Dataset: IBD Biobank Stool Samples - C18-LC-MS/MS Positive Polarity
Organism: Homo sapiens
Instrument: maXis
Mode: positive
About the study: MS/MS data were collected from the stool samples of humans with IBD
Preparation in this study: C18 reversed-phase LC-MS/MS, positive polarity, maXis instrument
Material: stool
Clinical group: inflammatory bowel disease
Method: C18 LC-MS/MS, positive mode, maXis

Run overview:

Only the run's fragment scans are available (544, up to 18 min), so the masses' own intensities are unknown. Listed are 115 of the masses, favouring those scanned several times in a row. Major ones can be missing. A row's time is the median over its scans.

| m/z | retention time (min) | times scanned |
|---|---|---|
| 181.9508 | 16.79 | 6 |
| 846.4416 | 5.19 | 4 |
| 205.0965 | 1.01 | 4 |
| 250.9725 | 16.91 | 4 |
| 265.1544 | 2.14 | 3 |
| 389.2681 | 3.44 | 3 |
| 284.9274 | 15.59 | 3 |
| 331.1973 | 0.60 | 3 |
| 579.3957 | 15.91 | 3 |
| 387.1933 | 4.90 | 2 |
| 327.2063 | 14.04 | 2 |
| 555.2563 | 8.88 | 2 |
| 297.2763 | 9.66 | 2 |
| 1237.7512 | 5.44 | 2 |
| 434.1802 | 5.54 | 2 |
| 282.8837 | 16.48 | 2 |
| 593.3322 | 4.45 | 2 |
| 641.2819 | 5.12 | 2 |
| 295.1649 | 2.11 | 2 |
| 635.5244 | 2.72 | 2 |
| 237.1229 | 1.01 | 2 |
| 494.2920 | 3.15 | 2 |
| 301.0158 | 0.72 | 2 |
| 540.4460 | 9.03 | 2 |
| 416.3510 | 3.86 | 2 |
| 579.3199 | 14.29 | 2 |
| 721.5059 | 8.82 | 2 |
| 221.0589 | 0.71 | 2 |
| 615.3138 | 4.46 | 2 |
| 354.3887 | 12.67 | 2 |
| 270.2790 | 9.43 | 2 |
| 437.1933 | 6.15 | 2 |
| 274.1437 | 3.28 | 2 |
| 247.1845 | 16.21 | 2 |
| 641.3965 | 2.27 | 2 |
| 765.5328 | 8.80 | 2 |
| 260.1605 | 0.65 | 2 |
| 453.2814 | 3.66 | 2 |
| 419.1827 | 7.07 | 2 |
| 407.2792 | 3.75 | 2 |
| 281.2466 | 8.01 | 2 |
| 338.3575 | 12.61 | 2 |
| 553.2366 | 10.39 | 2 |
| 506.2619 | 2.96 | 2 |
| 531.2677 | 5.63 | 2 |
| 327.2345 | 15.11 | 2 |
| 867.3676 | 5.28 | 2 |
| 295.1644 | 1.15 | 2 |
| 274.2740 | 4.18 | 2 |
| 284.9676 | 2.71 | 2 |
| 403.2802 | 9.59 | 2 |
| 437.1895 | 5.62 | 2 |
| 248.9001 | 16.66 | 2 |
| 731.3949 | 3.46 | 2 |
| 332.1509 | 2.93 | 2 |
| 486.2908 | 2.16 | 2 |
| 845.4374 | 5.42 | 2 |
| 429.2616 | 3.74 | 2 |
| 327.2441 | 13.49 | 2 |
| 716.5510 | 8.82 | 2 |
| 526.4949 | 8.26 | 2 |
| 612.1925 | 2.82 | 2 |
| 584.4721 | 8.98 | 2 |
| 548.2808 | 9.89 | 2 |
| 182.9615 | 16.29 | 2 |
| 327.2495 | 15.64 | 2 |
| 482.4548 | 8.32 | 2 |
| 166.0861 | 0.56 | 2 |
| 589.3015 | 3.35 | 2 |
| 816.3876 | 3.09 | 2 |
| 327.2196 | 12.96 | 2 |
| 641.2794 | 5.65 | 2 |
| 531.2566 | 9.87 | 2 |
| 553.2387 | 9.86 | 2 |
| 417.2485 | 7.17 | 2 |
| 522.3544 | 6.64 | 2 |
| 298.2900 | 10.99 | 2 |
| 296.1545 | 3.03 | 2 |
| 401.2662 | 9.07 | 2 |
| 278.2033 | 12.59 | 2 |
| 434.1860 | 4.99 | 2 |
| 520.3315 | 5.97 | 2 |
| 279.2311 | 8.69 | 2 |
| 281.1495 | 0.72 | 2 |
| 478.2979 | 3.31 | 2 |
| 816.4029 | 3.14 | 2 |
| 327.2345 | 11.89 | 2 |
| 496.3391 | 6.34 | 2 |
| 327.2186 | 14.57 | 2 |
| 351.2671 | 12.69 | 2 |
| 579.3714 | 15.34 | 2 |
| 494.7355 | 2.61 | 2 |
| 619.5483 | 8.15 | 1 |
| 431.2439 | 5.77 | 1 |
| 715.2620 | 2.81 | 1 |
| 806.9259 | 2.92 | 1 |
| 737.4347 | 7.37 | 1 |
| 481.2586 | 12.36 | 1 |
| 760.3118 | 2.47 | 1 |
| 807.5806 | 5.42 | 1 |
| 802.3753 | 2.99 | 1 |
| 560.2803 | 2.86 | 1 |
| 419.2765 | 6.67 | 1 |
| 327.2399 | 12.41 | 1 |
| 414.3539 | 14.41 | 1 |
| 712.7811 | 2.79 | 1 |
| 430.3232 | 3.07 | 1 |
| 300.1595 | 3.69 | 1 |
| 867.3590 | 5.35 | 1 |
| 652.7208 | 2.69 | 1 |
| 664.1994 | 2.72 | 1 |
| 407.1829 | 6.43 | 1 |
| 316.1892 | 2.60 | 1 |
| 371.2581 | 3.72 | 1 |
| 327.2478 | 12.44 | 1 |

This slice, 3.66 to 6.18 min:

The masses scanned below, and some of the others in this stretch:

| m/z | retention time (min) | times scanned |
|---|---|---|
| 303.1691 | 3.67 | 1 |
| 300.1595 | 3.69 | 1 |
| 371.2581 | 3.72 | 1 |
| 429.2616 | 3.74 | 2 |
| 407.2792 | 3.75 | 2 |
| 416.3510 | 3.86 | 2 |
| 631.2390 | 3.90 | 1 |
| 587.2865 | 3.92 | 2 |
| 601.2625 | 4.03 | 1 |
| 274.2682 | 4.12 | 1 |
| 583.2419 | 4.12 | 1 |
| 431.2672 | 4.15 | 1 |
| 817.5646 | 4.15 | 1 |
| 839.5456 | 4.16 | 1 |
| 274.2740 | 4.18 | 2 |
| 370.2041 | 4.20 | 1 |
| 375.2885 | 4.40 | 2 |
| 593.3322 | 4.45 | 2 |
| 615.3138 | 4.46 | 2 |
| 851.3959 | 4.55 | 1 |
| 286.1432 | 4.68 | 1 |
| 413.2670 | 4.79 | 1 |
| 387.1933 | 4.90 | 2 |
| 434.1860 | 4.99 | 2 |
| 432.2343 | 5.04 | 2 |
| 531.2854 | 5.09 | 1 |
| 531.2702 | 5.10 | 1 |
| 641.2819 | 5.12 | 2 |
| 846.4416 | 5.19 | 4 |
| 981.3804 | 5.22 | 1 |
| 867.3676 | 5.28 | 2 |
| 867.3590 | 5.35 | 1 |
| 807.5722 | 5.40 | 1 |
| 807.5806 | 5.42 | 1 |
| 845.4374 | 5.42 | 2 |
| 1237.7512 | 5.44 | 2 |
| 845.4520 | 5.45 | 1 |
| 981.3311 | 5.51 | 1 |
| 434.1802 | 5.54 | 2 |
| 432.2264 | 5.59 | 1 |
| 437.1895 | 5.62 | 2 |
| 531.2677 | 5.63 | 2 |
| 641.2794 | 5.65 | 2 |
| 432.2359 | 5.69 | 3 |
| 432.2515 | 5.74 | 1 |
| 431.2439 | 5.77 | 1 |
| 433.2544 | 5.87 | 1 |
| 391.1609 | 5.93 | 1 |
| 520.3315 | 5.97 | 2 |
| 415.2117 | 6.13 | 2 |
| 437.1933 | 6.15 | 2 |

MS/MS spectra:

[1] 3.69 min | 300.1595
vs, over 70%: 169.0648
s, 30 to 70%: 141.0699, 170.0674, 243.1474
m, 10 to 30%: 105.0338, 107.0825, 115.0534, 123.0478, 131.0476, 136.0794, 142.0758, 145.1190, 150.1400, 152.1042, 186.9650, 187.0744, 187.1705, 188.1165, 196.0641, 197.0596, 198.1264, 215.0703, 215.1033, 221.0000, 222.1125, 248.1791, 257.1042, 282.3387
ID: Ion C18H22NO3+, likely [M+H]+ of C18H21NO3; structure open.
Possible structures for C18H21NO3 [M+H]+ (probability): Codeine, COc1ccc2c3c1OC1C(O)C=CC4C(C2)N(C)CCC341 (12%); none of these (88%)
Annotated peaks: 257.1042 = C15H15NO3+•; 222.1125 = C12H16NO3+ (C6H6 lost); 215.0703 = C13H11O3+ (C5H11N lost); 198.1264 = C14H16N+; 197.0596 = C13H9O2+; 187.0744 = C12H11O2+; 169.0648 = C12H9O+; 141.0699 = C11H9+; 131.0476 = C9H7O+; 115.0534 = C9H7+; 105.0338 = C7H5O+

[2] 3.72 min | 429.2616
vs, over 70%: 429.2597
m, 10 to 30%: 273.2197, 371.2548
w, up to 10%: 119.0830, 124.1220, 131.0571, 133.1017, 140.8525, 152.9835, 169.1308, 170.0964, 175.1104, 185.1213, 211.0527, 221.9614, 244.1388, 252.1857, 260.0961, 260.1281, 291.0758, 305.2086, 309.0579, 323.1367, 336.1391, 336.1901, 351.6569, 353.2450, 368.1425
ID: Ion formula probably C24H38NaO5+. A better scan would help confirm this.

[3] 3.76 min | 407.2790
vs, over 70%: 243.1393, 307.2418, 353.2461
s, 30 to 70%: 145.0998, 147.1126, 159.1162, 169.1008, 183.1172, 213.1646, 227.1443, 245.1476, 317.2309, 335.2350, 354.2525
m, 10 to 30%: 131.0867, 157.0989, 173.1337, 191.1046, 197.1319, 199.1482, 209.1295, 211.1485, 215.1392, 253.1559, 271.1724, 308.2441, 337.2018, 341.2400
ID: Tentatively 3-alpha-7-beta-12-keto, CC(CCC(=O)O)C1CCC2C3C(O)CC4CC(O)CCC4(C)C3CC(=O)C12C (C24H38O5, [M+H]+).

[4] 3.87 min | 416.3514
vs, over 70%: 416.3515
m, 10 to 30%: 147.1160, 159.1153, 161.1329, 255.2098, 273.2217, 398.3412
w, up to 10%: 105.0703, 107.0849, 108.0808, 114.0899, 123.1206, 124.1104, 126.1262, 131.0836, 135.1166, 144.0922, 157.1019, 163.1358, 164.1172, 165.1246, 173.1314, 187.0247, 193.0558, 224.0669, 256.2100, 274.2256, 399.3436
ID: Likely Tomatidine, CC1CCC2(NC1)OC1CC3C4CCC5CC(O)CCC5(C)C4CCC3(C)C1C2C (C27H45NO2, [M+H]+).
Possible structures for C27H45NO2 [M+H]+ (probability): Tomatidine, CC1CCC2(NC1)OC1CC3C4CCC5CC(O)CCC5(C)C4CCC3(C)C1C2C (83%); none of these (17%)
Annotated peaks: 416.3515 = C27H46NO2+ (precursor); 398.3412 = C27H44NO+ (H2O lost); 273.2217 = C19H29O+; 255.2098 = C19H27+; 173.1314 = C13H17+; 161.1329 = C12H17+; 159.1153 = C12H15+; 147.1160 = C11H15+; 144.0922 = C11H12+•; 135.1166 = C10H15+; 126.1262 = C8H16N+; 114.0899 = C6H12NO+; 108.0808 = C7H10N+; 107.0849 = C8H11+; 105.0703 = C8H9+

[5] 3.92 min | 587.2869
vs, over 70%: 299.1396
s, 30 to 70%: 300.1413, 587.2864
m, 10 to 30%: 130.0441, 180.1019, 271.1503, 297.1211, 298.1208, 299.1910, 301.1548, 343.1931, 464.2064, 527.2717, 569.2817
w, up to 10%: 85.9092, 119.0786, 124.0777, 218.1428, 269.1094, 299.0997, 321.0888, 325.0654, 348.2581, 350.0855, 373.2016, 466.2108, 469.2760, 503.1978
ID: Ion formula probably C33H39N4O6+. Likely class: Tetrapyrroles and derivatives.
Possible structures for C33H38N4O6 [M+H]+ (probability): CC=C1C(=Cc2[nH]c(C=c3[nH]c(=CC4=NC(=O)C(CC)=C4C)c(C)c3CCC(=O)O)c(CCC(=O)O)c2C)N=C(O)C1C (39%); none of these (61%)
Annotated peaks: 587.2864 = C33H39N4O6+ (precursor); 466.2108 = C29H28N3O3+; 464.2064 = C27H30NO6+; 321.0888 = C23H13O2+; 301.1548 = C17H21N2O3+; 299.1910 = C10H27N4O6+; 299.1396 = C17H19N2O3+; 298.1208 = C21H16NO+; 297.1211 = C17H17N2O3+; 271.1503 = C12H21N3O4+•; 180.1019 = C10H14NO2+

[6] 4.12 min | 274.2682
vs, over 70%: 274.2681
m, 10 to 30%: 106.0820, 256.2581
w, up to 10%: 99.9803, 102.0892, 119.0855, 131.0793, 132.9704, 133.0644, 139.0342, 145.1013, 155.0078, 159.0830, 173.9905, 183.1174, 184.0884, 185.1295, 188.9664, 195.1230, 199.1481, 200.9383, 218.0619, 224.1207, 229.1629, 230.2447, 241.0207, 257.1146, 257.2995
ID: Mass differences fit H2O to 256.2581.

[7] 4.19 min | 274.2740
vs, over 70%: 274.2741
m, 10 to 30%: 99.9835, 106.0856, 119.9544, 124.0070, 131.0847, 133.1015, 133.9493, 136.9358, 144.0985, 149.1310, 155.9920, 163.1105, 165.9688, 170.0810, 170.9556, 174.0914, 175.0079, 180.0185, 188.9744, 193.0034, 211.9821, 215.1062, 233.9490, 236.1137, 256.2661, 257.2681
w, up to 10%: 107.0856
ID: Ion formula probably C16H36NO2+. Much of the strong signal is not assigned to this ion.

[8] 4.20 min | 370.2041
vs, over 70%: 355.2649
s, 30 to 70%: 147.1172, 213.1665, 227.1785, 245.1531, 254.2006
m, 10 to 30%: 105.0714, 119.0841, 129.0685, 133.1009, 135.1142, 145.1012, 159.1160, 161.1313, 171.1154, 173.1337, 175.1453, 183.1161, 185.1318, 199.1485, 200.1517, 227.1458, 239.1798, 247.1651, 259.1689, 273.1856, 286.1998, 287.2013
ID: Fragments with one fitting formula: 159.1160 C12H15+, 147.1172 C11H15+, 145.1012 C11H13+, 133.1009 C10H13+.

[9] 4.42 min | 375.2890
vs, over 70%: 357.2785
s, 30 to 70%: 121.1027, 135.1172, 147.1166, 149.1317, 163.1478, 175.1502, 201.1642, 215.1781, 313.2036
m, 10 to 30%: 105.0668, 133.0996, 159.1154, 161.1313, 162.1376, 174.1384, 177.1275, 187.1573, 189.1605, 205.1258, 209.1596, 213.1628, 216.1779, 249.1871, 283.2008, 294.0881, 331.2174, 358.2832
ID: The ion is C24H39O3+.

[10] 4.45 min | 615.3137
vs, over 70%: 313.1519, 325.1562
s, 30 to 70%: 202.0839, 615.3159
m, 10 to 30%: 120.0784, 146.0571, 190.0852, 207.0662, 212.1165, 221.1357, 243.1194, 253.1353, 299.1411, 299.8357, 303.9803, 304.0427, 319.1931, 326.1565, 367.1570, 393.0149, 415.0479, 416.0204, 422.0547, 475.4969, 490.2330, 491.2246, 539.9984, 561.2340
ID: Ion formula probably C33H44N4NaO6+. Likely class: Tetrapyrroles and derivatives.
Possible structures for C33H44N4O6 [M+Na]+ (probability): Urobilinogen, CCC1=C(C)C(Cc2[nH]c(Cc3[nH]c(CC4NC(=O)C(C)=C4CC)c(C)c3CCC(=O)O)c(CCC(=O)O)c2C)NC1=O (47%); none of these (53%)
Annotated peaks: 615.3159 = C33H44N4NaO6+ (precursor); 367.1570 = C14H24N4NaO6+; 207.0662 = C12H7N4+; 202.0839 = C10H13NNaO2+; 190.0852 = C11H12NO2+; 146.0571 = C7H9NNaO+; 120.0784 = C6H11NNa+

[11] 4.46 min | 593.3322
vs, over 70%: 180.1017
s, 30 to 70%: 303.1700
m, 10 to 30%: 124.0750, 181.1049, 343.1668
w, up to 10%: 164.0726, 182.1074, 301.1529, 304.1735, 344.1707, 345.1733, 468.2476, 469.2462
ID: [M+H]+ of C33H44N4O6; a weak lead is Urobilinogen, CCC1=C(C)C(Cc2[nH]c(Cc3[nH]c(CC4NC(=O)C(C)=C4CC)c(C)c3CCC(=O)O)c(CCC(=O)O)c2C)NC1=O or something close to it.
Possible structures for C33H44N4O6 [M+H]+ (probability): Urobilinogen, CCC1=C(C)C(Cc2[nH]c(Cc3[nH]c(CC4NC(=O)C(C)=C4CC)c(C)c3CCC(=O)O)c(CCC(=O)O)c2C)NC1=O (48%); CCC1=C(C)C(Cc2[nH]c(Cc3[nH]c(CC4NC(=O)C(CC)=C4C)c(C)c3CCC(=O)O)c(CCC(=O)O)c2C)NC1=O (6%); none of these (46%)
Annotated peaks: 468.2476 = C26H34N3O5+; 343.1668 = C24H23O2+; 303.1700 = C17H23N2O3+; 180.1017 = C10H14NO2+; 124.0750 = C7H10NO+

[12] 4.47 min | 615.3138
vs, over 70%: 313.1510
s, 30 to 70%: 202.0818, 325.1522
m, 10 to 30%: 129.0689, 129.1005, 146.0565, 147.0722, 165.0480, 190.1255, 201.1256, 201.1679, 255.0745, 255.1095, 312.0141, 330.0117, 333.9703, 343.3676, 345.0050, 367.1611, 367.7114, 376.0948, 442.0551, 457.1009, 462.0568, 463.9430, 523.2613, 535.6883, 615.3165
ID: Appears at about the same time as scan 11, and the two masses fit one molecule, C33H44N4O6, as [M+H]+ there and [M+Na]+ here. The ion is then C33H44N4NaO6+.
Possible structures for C33H44N4O6 [M+Na]+ (probability): Urobilinogen, CCC1=C(C)C(Cc2[nH]c(Cc3[nH]c(CC4NC(=O)C(C)=C4CC)c(C)c3CCC(=O)O)c(CCC(=O)O)c2C)NC1=O (47%); none of these (53%)
Annotated peaks: 615.3165 = C33H44N4NaO6+ (precursor); 523.2613 = C33H35N2O4+; 376.0948 = C22H16O6+•; 129.0689 = C10H9+

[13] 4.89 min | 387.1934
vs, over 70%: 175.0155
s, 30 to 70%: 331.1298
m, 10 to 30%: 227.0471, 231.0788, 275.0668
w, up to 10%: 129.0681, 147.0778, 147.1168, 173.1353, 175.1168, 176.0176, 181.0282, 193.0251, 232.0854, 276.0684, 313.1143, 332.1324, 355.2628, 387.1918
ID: Ion formula probably C19H32O6P+.
Possible structures for C19H31O6P [M+H]+ (probability): CC(C)(C)c1ccc(OP2(=O)OCC(CO)(CO)CO2)c(C(C)(C)C)c1 (in silico) (18%); none of these (82%)
Annotated peaks: 387.1918 = C19H32O6P+ (precursor); 331.1298 = C15H24O6P+ (C4H8 lost); 275.0668 = C11H16O6P+; 231.0788 = C10H16O4P+; 227.0471 = C10H12O4P+; 175.0155 = C6H8O4P+; 147.1168 = C11H15+

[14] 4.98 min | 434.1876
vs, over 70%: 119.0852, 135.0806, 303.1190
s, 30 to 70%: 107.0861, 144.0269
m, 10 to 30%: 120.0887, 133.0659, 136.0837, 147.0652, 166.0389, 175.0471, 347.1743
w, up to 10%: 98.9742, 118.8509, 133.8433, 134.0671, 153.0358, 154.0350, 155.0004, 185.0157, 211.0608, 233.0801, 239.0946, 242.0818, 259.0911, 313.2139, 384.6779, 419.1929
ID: Fragments with one fitting formula: 135.0806 C9H11O+, 119.0852 C9H11+, 107.0861 C8H11+.

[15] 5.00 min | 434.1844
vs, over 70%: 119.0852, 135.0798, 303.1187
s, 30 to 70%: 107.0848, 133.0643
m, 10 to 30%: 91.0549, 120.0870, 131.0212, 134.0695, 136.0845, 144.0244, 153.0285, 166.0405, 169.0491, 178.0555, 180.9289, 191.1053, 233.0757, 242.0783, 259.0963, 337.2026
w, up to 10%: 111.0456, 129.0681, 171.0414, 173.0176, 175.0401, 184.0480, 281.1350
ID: Ion formula probably C23H25ClN7+.
Annotated peaks: 259.0963 = C16H11N4+; 191.1053 = C7H16ClN4+; 169.0491 = C9H5N4+; 119.0852 = C9H11+; 107.0848 = C8H11+; 91.0549 = C7H7+

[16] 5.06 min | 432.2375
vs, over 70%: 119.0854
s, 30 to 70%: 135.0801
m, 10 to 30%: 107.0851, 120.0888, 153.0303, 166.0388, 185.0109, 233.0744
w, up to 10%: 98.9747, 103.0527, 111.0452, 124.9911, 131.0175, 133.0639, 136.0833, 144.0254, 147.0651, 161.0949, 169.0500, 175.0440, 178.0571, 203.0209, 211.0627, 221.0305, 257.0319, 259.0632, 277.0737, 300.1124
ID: Ion formula probably C24H34NO6+.
Annotated peaks: 169.0500 = C8H9O4+; 161.0949 = C11H13O+; 147.0651 = C6H11O4+; 135.0801 = C9H11O+; 133.0639 = C9H9O+; 119.0854 = C9H11+; 107.0851 = C8H11+; 103.0527 = C8H7+

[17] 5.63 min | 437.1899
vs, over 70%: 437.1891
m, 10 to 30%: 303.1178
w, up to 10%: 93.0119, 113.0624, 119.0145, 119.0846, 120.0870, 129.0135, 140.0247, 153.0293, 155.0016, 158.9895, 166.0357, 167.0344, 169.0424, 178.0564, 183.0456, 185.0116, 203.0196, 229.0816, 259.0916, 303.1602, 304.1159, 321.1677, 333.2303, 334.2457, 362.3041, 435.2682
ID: Ion formula probably C24H30NaO6+. A better scan would help confirm this.
Possible structures for C24H30O6 [M+Na]+ (probability): Eplerenone, COC(=O)C1CC2=CC(=O)CCC2(C)C23OC2CC2(C)C(CCC24CCC(=O)O4)C13 (14%); Dimethyldibenzylidene sorbitol, Cc1ccc(C2OC3COC(c4ccc(C)c(C)c4)OC3C(C(O)CO)O2)cc1C (6%); CCc1ccc(C2OC3COC(c4ccc(CC)cc4)OC3C(C(O)CO)O2)cc1 (3%); none of these (77%)
Annotated peaks: 437.1891 = C24H30NaO6+ (precursor); 303.1602 = C18H23O4+; 303.1178 = C15H20NaO5+; 259.0916 = C13H16NaO4+; 229.0816 = C12H14NaO3+; 167.0344 = C8H7O4+; 158.9895 = C3H4NaO6+; 153.0293 = C9H6NaO+; 119.0846 = C9H11+

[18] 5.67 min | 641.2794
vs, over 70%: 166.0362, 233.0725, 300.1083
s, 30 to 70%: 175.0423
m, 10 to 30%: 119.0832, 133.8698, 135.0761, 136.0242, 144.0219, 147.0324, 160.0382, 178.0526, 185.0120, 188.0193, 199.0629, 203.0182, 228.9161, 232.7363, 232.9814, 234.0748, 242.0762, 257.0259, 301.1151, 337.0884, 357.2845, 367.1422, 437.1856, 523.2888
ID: No confident match or formula.

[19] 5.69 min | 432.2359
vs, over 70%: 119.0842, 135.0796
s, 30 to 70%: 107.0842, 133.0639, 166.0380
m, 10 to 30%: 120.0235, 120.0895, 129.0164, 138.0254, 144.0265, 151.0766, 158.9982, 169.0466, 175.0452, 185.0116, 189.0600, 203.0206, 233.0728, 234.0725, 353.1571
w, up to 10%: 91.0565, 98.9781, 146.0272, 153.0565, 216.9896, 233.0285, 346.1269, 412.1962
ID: Ion formula probably C24H34NO6+.
Annotated peaks: 346.1269 = C18H20NO6+ (C6H14 lost); 135.0796 = C9H11O+; 133.0639 = C9H9O+; 119.0842 = C9H11+; 107.0842 = C8H11+

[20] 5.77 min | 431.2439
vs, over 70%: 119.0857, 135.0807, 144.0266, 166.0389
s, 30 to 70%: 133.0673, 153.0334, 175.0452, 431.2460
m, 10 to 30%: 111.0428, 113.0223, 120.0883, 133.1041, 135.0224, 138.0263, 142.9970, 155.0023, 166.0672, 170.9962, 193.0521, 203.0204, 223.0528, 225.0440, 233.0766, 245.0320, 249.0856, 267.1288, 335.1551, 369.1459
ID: Fragments with one fitting formula: 142.9970 C5H3O5+, 135.0807 C9H11O+, 119.0857 C9H11+.

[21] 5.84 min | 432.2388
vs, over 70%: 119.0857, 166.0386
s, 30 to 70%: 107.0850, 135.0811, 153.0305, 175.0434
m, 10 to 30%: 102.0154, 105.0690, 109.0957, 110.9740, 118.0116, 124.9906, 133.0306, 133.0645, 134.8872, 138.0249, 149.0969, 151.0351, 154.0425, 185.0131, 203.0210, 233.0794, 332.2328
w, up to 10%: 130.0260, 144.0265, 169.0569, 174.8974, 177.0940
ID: Ion formula probably C24H34NO6+. A better scan would help confirm this.

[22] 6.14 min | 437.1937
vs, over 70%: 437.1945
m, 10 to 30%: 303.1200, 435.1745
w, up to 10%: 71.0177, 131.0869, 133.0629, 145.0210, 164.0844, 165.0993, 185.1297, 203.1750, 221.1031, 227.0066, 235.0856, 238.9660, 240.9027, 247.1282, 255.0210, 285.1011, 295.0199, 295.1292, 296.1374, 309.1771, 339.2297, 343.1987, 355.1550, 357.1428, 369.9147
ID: The ion is C24H30NaO6+. Another ion of the same compound would help confirm this.

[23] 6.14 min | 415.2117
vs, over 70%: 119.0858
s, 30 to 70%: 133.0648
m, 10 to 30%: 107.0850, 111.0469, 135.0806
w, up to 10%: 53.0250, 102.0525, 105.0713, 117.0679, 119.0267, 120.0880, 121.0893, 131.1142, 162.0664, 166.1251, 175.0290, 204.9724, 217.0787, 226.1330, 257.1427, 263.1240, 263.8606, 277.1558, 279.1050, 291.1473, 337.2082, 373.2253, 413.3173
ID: Ion C24H31O6+, likely [M+H]+ of C24H30O6; structure open.
Possible structures for C24H30O6 [M+H]+ (probability): Dimethyldibenzylidene sorbitol, Cc1ccc(C2OC3COC(c4ccc(C)c(C)c4)OC3C(C(O)CO)O2)cc1C (16%); CCc1ccc(C2OC3COC(c4ccc(CC)cc4)OC3C(C(O)CO)O2)cc1 (8%); none of these (76%)
Annotated peaks: 277.1558 = C20H21O+; 135.0806 = C9H11O+; 133.0648 = C9H9O+; 119.0858 = C9H11+; 107.0850 = C8H11+

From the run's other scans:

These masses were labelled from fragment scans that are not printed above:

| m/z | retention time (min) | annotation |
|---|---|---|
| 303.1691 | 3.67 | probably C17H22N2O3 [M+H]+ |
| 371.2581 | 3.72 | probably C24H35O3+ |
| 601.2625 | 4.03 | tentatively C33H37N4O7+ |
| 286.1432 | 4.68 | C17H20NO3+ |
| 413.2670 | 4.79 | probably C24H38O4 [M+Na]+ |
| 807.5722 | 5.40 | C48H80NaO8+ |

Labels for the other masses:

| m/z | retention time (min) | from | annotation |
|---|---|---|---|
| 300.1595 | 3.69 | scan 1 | probably C18H21NO3 [M+H]+ |
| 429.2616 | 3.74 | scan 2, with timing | probably [M+Na]+ of the molecule that gives 407.2792 (tentatively 3-alpha-7-beta-12-keto) |
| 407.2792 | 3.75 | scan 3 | tentatively 3-alpha-7-beta-12-keto, C24H38O5 [M+H]+ |
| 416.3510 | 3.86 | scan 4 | likely Tomatidine, C27H45NO2 [M+H]+ |
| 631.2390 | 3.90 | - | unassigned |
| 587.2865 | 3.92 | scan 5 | tentatively C33H39N4O6+ |
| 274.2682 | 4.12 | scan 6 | unassigned |
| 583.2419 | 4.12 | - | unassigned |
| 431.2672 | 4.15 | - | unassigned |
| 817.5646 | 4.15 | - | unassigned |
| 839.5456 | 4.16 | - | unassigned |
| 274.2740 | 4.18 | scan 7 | tentatively C16H36NO2+ (the spectrum may be mixed) |
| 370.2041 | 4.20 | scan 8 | unassigned |
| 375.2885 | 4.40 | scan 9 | probably C24H39O3+ |
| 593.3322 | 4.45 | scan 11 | tentatively Urobilinogen or an isomer, C33H44N4O6 [M+H]+ |
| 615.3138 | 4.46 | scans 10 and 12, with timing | probably [M+Na]+ of the molecule that gives 593.3322 (tentatively Urobilinogen or an isomer) |
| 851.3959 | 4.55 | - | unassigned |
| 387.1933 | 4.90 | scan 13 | tentatively C19H32O6P+ |
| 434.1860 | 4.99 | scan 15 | tentatively C23H25ClN7+ |
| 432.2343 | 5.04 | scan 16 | tentatively C24H34NO6+ |
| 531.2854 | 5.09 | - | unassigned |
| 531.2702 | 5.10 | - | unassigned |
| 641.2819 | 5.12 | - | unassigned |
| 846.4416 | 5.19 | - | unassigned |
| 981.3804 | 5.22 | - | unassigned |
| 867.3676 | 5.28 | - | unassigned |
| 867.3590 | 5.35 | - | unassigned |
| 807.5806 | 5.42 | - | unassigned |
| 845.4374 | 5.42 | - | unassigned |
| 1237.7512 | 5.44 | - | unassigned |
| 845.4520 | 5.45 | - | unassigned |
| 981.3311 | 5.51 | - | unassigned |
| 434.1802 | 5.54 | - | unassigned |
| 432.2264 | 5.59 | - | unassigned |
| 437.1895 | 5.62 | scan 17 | tentatively C24H30NaO6+ |
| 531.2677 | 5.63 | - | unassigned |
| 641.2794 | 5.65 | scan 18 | unassigned |
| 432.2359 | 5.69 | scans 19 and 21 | tentatively C24H34NO6+ |
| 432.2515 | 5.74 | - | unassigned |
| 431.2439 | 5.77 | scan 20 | unassigned |
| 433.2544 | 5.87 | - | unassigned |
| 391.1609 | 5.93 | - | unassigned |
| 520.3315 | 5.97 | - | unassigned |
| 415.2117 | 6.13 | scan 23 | probably C24H30O6 [M+H]+ |
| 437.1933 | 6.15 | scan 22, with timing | probably [M+Na]+ of the molecule that gives 415.2117 (C24H30O6) |

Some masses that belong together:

- At 3.75 min, 2 masses probably come from one molecule, tentatively 3-alpha-7-beta-12-keto (C24H38O5): 407.2792 [M+H]+ and 429.2616 [M+Na]+.
- At 4.45 min, 2 masses probably come from one molecule, tentatively Urobilinogen or an isomer (C33H44N4O6): 593.3322 [M+H]+ and 615.3138 [M+Na]+.
- At 6.13 min, 2 masses probably come from one molecule, C24H30O6: 415.2117 [M+H]+ and 437.1933 [M+Na]+.